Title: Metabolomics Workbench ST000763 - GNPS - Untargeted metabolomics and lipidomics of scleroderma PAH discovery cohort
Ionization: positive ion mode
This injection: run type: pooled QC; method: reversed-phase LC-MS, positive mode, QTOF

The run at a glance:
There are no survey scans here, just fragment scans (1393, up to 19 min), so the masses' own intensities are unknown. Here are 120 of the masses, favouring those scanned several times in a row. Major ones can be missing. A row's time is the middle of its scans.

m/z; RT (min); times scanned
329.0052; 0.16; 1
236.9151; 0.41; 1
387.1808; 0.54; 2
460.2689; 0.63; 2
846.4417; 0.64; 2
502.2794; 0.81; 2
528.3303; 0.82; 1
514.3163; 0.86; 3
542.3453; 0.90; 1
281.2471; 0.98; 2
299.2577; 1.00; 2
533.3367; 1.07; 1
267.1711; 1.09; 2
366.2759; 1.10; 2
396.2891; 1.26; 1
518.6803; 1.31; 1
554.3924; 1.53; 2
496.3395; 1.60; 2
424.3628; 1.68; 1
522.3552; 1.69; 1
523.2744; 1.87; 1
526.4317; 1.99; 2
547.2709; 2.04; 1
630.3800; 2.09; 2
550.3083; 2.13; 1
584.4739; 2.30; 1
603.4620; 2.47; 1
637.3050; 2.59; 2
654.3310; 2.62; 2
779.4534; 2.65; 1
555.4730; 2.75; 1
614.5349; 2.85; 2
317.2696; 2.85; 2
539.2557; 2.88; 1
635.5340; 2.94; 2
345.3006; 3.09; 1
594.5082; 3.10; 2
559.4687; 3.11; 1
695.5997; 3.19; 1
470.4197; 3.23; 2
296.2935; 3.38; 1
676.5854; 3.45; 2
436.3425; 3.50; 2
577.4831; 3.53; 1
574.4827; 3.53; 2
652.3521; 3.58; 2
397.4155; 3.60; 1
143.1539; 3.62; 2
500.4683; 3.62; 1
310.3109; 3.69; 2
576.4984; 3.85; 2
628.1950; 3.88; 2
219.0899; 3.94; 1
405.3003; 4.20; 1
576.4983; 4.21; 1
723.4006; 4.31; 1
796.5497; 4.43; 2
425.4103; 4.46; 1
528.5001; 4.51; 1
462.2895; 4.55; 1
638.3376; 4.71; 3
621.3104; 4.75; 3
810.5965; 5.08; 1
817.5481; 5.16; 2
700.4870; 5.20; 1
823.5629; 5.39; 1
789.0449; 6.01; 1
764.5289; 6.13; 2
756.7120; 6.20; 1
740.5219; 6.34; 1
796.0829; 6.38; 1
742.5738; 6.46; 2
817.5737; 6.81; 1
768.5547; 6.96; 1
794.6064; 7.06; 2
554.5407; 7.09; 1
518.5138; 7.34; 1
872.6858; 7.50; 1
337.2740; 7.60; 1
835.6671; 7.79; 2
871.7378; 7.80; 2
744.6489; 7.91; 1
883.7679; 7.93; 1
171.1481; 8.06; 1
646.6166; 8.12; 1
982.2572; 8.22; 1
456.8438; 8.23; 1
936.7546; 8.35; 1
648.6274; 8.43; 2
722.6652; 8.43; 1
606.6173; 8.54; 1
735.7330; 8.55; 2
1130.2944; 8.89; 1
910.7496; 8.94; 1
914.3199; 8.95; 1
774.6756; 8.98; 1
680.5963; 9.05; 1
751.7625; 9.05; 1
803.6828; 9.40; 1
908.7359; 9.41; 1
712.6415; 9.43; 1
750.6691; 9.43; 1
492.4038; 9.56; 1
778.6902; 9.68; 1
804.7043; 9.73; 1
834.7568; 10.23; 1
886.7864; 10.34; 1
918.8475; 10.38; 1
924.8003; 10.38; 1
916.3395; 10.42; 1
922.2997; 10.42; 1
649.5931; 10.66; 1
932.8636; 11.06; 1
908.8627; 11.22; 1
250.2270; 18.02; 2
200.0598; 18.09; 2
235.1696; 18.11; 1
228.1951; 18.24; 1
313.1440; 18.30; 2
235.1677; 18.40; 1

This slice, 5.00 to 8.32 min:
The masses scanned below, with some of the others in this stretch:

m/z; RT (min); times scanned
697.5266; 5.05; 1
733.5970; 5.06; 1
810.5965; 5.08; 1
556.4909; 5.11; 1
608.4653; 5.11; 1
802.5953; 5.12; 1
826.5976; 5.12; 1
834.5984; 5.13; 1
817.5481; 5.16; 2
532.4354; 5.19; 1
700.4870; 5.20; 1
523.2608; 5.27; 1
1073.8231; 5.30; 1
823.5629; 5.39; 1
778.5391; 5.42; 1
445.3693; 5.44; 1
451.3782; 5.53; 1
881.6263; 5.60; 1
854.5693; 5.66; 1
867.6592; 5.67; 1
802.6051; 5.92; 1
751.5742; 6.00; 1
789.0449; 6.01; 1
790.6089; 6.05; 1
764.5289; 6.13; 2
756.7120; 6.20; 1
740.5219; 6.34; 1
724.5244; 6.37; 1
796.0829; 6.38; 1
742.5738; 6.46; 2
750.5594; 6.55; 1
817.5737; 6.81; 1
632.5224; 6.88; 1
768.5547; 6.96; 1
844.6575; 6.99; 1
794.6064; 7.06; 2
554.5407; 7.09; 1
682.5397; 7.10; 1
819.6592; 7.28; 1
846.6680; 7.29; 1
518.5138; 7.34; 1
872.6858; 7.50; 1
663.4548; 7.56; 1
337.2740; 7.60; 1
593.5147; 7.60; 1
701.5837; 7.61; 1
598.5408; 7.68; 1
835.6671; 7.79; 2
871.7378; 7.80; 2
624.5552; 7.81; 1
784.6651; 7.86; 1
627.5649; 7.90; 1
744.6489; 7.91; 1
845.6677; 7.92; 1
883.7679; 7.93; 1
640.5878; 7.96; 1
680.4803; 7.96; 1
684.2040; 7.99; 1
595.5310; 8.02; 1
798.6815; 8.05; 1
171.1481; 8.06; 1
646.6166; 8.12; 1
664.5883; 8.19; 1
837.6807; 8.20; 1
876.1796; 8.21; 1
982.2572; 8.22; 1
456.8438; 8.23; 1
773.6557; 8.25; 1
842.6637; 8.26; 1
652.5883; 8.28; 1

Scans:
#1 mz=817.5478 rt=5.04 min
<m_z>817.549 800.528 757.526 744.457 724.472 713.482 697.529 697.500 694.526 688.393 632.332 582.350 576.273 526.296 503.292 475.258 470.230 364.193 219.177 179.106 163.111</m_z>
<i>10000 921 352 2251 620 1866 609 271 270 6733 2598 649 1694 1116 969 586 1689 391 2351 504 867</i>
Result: Best ion formula, uncertain: C48H73N4O7+. This scan alone may not settle the call.

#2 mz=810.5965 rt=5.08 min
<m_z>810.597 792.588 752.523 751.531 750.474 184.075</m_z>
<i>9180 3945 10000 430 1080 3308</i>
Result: Tentatively the lipid PC 38:5 (C46H82NO8P, [M+H]+). The selected precursor is its M+2 isotope peak.

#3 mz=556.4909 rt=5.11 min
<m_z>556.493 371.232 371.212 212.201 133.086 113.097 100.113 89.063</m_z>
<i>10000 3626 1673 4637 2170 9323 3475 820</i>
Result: Fragments with one fitting formula: 113.097 C7H13O+, 100.113 C6H14N+.

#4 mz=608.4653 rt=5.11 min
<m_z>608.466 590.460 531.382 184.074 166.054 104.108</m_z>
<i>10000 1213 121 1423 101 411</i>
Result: Fragments are those of a lysophosphatidylcholine. Mass fits LPC 24:0, C32H66NO7P, as [M+H]+.
Fragment ions: 608.466 = C32H67NO7P+ precursor; 590.460 = C32H65NO6P+ (H2O lost); 531.382 = C29H56O6P+; 184.074 = C5H15NO4P+; 104.108 = C5H14NO+

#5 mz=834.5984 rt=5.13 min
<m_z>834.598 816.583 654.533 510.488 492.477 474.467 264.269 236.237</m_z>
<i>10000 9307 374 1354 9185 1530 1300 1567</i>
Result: Tentatively the lipid Hex2Cer 32:1;O2 (C44H83NO13, [M+H]+).
Fragment ions: 834.598 = C44H84NO13+ precursor; 816.583 = C44H82NO12+ (H2O lost); 654.533 = C38H72NO7+ (C6H12O6 lost); 510.488 = C32H64NO3+; 492.477 = C32H62NO2+; 474.467 = C32H60NO+; 264.269 = C18H34N+; 236.237 = C16H30N+

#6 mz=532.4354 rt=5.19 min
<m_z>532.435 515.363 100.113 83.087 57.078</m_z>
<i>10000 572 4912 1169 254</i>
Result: Tentative formulas, best first: C33H58NO4+, score 0.62. If C33H58NO4+: fragment formulas: 100.113 C6H14N+, 83.087 C6H11+.

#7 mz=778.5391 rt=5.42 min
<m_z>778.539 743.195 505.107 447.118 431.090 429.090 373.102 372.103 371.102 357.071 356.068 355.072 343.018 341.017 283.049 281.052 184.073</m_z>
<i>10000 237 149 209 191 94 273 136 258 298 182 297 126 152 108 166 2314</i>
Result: phosphatidylcholine; PC 36:6; C44H76NO8P; [M+H]+.
Fragment ions: 778.539 = C44H77NO8P+ precursor; 184.073 = C5H15NO4P+

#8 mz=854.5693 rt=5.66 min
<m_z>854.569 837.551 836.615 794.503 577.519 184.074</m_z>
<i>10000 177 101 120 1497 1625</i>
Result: PC 42:10, C50H80NO8P, [M+H]+; phosphatidylcholine by its class-specific fragments.
Fragment ions: 854.569 = C50H81NO8P+ precursor; 577.519 = C37H69O4+; 184.074 = C5H15NO4P+

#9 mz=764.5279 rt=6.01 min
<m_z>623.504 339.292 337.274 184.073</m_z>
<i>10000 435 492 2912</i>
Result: The ion is C43H75NO8P+.

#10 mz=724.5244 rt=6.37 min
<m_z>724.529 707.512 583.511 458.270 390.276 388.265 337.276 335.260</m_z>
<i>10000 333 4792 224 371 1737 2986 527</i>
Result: Tentatively the lipid PE O-36:5 (C41H74NO7P, [M+H]+).
Fragment ions: 724.529 = C41H75NO7P+ precursor; 583.511 = C39H67O3+ (C2H8NO4P lost); 458.270 = C23H41NO6P+; 390.276 = C20H41NO4P+; 337.276 = C21H37O3+; 335.260 = C21H35O3+

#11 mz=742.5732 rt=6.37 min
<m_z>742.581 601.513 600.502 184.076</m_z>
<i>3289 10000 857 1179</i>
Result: Likely formula C42H80NO7P ([M+H]+, ion C42H81NO7P+). This scan alone may not settle the call.
Fragment ions: 742.581 = C42H81NO7P+ precursor; 184.076 = C12H10NO+

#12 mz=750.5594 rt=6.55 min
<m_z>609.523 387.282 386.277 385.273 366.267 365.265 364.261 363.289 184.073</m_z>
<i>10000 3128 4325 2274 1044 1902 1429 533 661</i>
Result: Best ion formula, uncertain: C40H81NO9P+. This scan alone may not settle the call.
Fragment ions: 609.523 = C34H74O6P+ (C6H7NO3 lost); 385.273 = C18H42O6P+; 366.267 = C21H36NO4+; 364.261 = C18H39NO4P+; 363.289 = C23H39O3+; 184.073 = C5H15NO4P+

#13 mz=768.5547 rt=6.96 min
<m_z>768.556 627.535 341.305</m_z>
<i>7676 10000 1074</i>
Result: The ion is C43H79NO8P+. Class: Glycerophospholipids.
Fragment ions: 768.556 = C43H79NO8P+ precursor; 627.535 = C41H71O4+ (C2H8NO4P lost); 341.305 = C21H41O3+

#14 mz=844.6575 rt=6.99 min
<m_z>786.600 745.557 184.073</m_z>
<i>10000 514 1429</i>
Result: Tentatively the lipid PC 40:2 (C48H92NO8P, [M+H]+). The selected precursor is its M+2 isotope peak.

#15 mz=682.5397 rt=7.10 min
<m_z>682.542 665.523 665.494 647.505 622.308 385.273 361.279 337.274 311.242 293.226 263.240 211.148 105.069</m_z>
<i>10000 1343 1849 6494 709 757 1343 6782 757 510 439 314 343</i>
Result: Fragments are those of a diacylglycerol. Mass fits DG 18:2_22:6, C43H68O5, as [M+NH4]+. Chain lengths come from the fragments; sn-positions and double-bond positions are open.
Fragment ions: 682.542 = C43H72NO5+ precursor; 647.505 = C43H67O4+ (H2O + NH3 lost); 385.273 = C25H37O3+; 361.279 = C26H35N+•; 337.274 = C21H37O3+; 293.226 = C22H29+; 211.148 = C16H19+; 105.069 = C8H9+

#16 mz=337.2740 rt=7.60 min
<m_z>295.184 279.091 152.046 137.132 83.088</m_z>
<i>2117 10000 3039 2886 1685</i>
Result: The ion is C21H37O3+. This scan alone may not settle the call.

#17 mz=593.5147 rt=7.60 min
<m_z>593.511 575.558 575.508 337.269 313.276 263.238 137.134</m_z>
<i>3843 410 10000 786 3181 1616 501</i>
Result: Likely formula C37H68O5 ([M+H]+, ion C37H69O5+). Class: Glycerolipids.
Fragment ions: 593.511 = C37H69O5+ precursor; 575.508 = C37H67O4+ (H2O lost); 313.276 = C19H37O3+; 263.238 = C18H31O+; 137.134 = C10H17+

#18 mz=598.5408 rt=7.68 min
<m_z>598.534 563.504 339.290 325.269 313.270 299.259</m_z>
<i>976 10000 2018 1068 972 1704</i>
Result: DG 15:0_18:1, C36H68O5, [M+NH4]+; diacylglycerol by its class-specific fragments.
Fragment ions: 563.504 = C36H67O4+ (H2O + NH3 lost); 339.290 = C21H39O3+; 299.259 = C18H35O3+

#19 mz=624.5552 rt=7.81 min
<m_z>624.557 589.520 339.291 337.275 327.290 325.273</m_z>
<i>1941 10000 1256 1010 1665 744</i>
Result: Likely formula C38H70O5 ([M+NH4]+, ion C38H74NO5+).
Fragment ions: 624.557 = C38H74NO5+ precursor; 589.520 = C38H69O4+ (H2O + NH3 lost); 339.291 = C21H39O3+; 337.275 = C21H37O3+; 327.290 = C20H39O3+

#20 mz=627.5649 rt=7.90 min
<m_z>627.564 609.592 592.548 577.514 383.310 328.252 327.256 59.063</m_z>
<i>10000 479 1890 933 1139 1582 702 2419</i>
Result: Best ion formula, uncertain: C37H75N2O5+. This ion alone may not settle the call.

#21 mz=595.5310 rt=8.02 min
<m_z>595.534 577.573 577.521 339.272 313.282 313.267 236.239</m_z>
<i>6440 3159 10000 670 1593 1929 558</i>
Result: Likely formula C37H70O5 ([M+H]+, ion C37H71O5+).
Fragment ions: 595.534 = C37H71O5+ precursor; 577.521 = C37H69O4+ (H2O lost)

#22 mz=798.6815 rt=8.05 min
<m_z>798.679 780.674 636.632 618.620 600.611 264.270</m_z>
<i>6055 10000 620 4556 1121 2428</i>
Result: C47H91NO8, seen as [M+H]+: HexCer 18:1;O2/23:0.
Fragment ions: 798.679 = C47H92NO8+ precursor; 780.674 = C47H90NO7+ (H2O lost); 618.620 = C41H80NO2+ (C6H12O6 lost); 600.611 = C41H78NO+ (C6H14O7 lost); 264.270 = C18H34N+

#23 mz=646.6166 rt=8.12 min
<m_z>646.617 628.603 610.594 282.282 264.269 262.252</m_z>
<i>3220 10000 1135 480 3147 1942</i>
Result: [M+H]+ of Cer 42:3;O2, C42H79NO3 (rule-based lipid annotation). Sum composition; the individual chains are not resolved.
Fragment ions: 646.617 = C42H80NO3+ precursor; 628.603 = C42H78NO2+ (H2O lost); 610.594 = C42H76NO+ (2 H2O lost); 264.269 = C18H34N+

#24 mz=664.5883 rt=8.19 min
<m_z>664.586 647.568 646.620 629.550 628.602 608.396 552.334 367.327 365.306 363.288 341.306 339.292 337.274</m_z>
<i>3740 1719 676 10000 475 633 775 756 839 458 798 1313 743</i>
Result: Likely formula C41H74O5 ([M+NH4]+, ion C41H78NO5+).
Fragment ions: 664.586 = C41H78NO5+ precursor; 629.550 = C41H73O4+ (H2O + NH3 lost); 365.306 = C23H41O3+; 341.306 = C21H41O3+; 339.292 = C21H39O3+; 337.274 = C21H37O3+

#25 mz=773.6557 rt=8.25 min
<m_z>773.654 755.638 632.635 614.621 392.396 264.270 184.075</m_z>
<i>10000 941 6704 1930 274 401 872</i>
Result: The ion is C44H90N2O6P+.
Fragment ions: 773.654 = C44H90N2O6P+ precursor; 632.635 = C42H82NO2+ (C2H8NO4P lost); 264.270 = C18H34N+; 184.075 = C5H15NO4P+

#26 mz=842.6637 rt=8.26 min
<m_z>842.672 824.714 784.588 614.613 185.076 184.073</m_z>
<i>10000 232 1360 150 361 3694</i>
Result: phosphatidylcholine; PC 40:2; C48H92NO8P; [M+H]+.
Fragment ions: 842.672 = C48H93NO8P+ precursor; 784.588 = C44H83NO8P+ (C4H10 lost); 614.613 = C38H80NO4+; 184.073 = C5H15NO4P+

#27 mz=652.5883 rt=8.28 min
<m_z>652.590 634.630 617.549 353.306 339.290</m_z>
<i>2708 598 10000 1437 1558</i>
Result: Likely formula C40H74O5 ([M+NH4]+, ion C40H78NO5+).
Fragment ions: 652.590 = C40H78NO5+ precursor; 617.549 = C40H73O4+ (H2O + NH3 lost); 353.306 = C22H41O3+; 339.290 = C21H39O3+

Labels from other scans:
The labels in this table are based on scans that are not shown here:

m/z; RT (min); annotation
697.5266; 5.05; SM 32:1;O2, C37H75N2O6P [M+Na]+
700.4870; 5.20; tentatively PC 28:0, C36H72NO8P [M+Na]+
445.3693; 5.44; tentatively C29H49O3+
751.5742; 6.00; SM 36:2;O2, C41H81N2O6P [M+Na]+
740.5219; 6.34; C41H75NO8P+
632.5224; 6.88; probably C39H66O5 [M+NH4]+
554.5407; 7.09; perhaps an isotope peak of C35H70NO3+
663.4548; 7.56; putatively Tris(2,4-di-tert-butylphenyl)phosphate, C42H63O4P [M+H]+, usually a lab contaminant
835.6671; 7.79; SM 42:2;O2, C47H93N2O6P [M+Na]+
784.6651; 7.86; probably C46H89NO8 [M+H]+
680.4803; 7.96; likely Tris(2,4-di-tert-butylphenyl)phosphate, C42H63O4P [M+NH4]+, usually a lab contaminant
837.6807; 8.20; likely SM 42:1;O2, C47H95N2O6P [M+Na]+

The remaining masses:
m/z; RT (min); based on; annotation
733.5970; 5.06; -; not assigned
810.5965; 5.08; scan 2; perhaps an isotope peak of C46H83NO8P+
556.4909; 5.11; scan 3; not assigned
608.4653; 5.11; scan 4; LPC 24:0, C32H66NO7P [M+H]+
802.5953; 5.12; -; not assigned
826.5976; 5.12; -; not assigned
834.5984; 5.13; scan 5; tentatively Hex2Cer 32:1;O2, C44H83NO13 [M+H]+
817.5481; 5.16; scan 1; tentatively C48H73N4O7+
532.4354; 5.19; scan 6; not assigned
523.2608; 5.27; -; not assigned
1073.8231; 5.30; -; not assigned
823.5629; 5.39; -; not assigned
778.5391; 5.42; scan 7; PC 36:6, C44H76NO8P [M+H]+
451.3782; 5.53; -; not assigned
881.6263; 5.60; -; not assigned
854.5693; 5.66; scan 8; PC 42:10, C50H80NO8P [M+H]+
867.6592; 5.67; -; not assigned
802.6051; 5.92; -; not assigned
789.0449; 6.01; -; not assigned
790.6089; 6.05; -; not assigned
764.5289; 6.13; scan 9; probably C43H75NO8P+
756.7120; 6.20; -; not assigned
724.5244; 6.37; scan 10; tentatively PE O-36:5, C41H74NO7P [M+H]+
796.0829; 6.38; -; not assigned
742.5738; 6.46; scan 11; probably C42H80NO7P [M+H]+
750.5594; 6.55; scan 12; tentatively C40H81NO9P+
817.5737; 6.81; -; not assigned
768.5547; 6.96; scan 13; C43H79NO8P+
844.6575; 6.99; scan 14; perhaps an isotope peak of C48H93NO8P+
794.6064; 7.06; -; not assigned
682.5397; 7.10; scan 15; DG 18:2_22:6, C43H68O5 [M+NH4]+
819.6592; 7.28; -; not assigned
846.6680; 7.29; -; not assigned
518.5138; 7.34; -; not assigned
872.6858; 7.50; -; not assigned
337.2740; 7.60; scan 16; probably C21H37O3+
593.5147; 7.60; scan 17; probably C37H68O5 [M+H]+
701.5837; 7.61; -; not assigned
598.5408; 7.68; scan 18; DG 15:0_18:1, C36H68O5 [M+NH4]+
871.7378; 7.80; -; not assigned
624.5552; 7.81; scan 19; probably C38H70O5 [M+NH4]+
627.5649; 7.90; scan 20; tentatively C37H75N2O5+
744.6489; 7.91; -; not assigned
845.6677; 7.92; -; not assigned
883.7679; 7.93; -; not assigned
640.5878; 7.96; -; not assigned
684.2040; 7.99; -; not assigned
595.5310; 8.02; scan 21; probably C37H70O5 [M+H]+
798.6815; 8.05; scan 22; putatively HexCer 18:1;O2/23:0, C47H91NO8 [M+H]+
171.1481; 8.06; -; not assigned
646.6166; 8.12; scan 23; Cer 42:3;O2, C42H79NO3 [M+H]+
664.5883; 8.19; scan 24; probably C41H74O5 [M+NH4]+
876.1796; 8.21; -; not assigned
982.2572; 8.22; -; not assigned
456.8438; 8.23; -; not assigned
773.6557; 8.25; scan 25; C44H90N2O6P+
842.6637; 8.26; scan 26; PC 40:2, C48H92NO8P [M+H]+
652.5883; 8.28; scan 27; probably C40H74O5 [M+NH4]+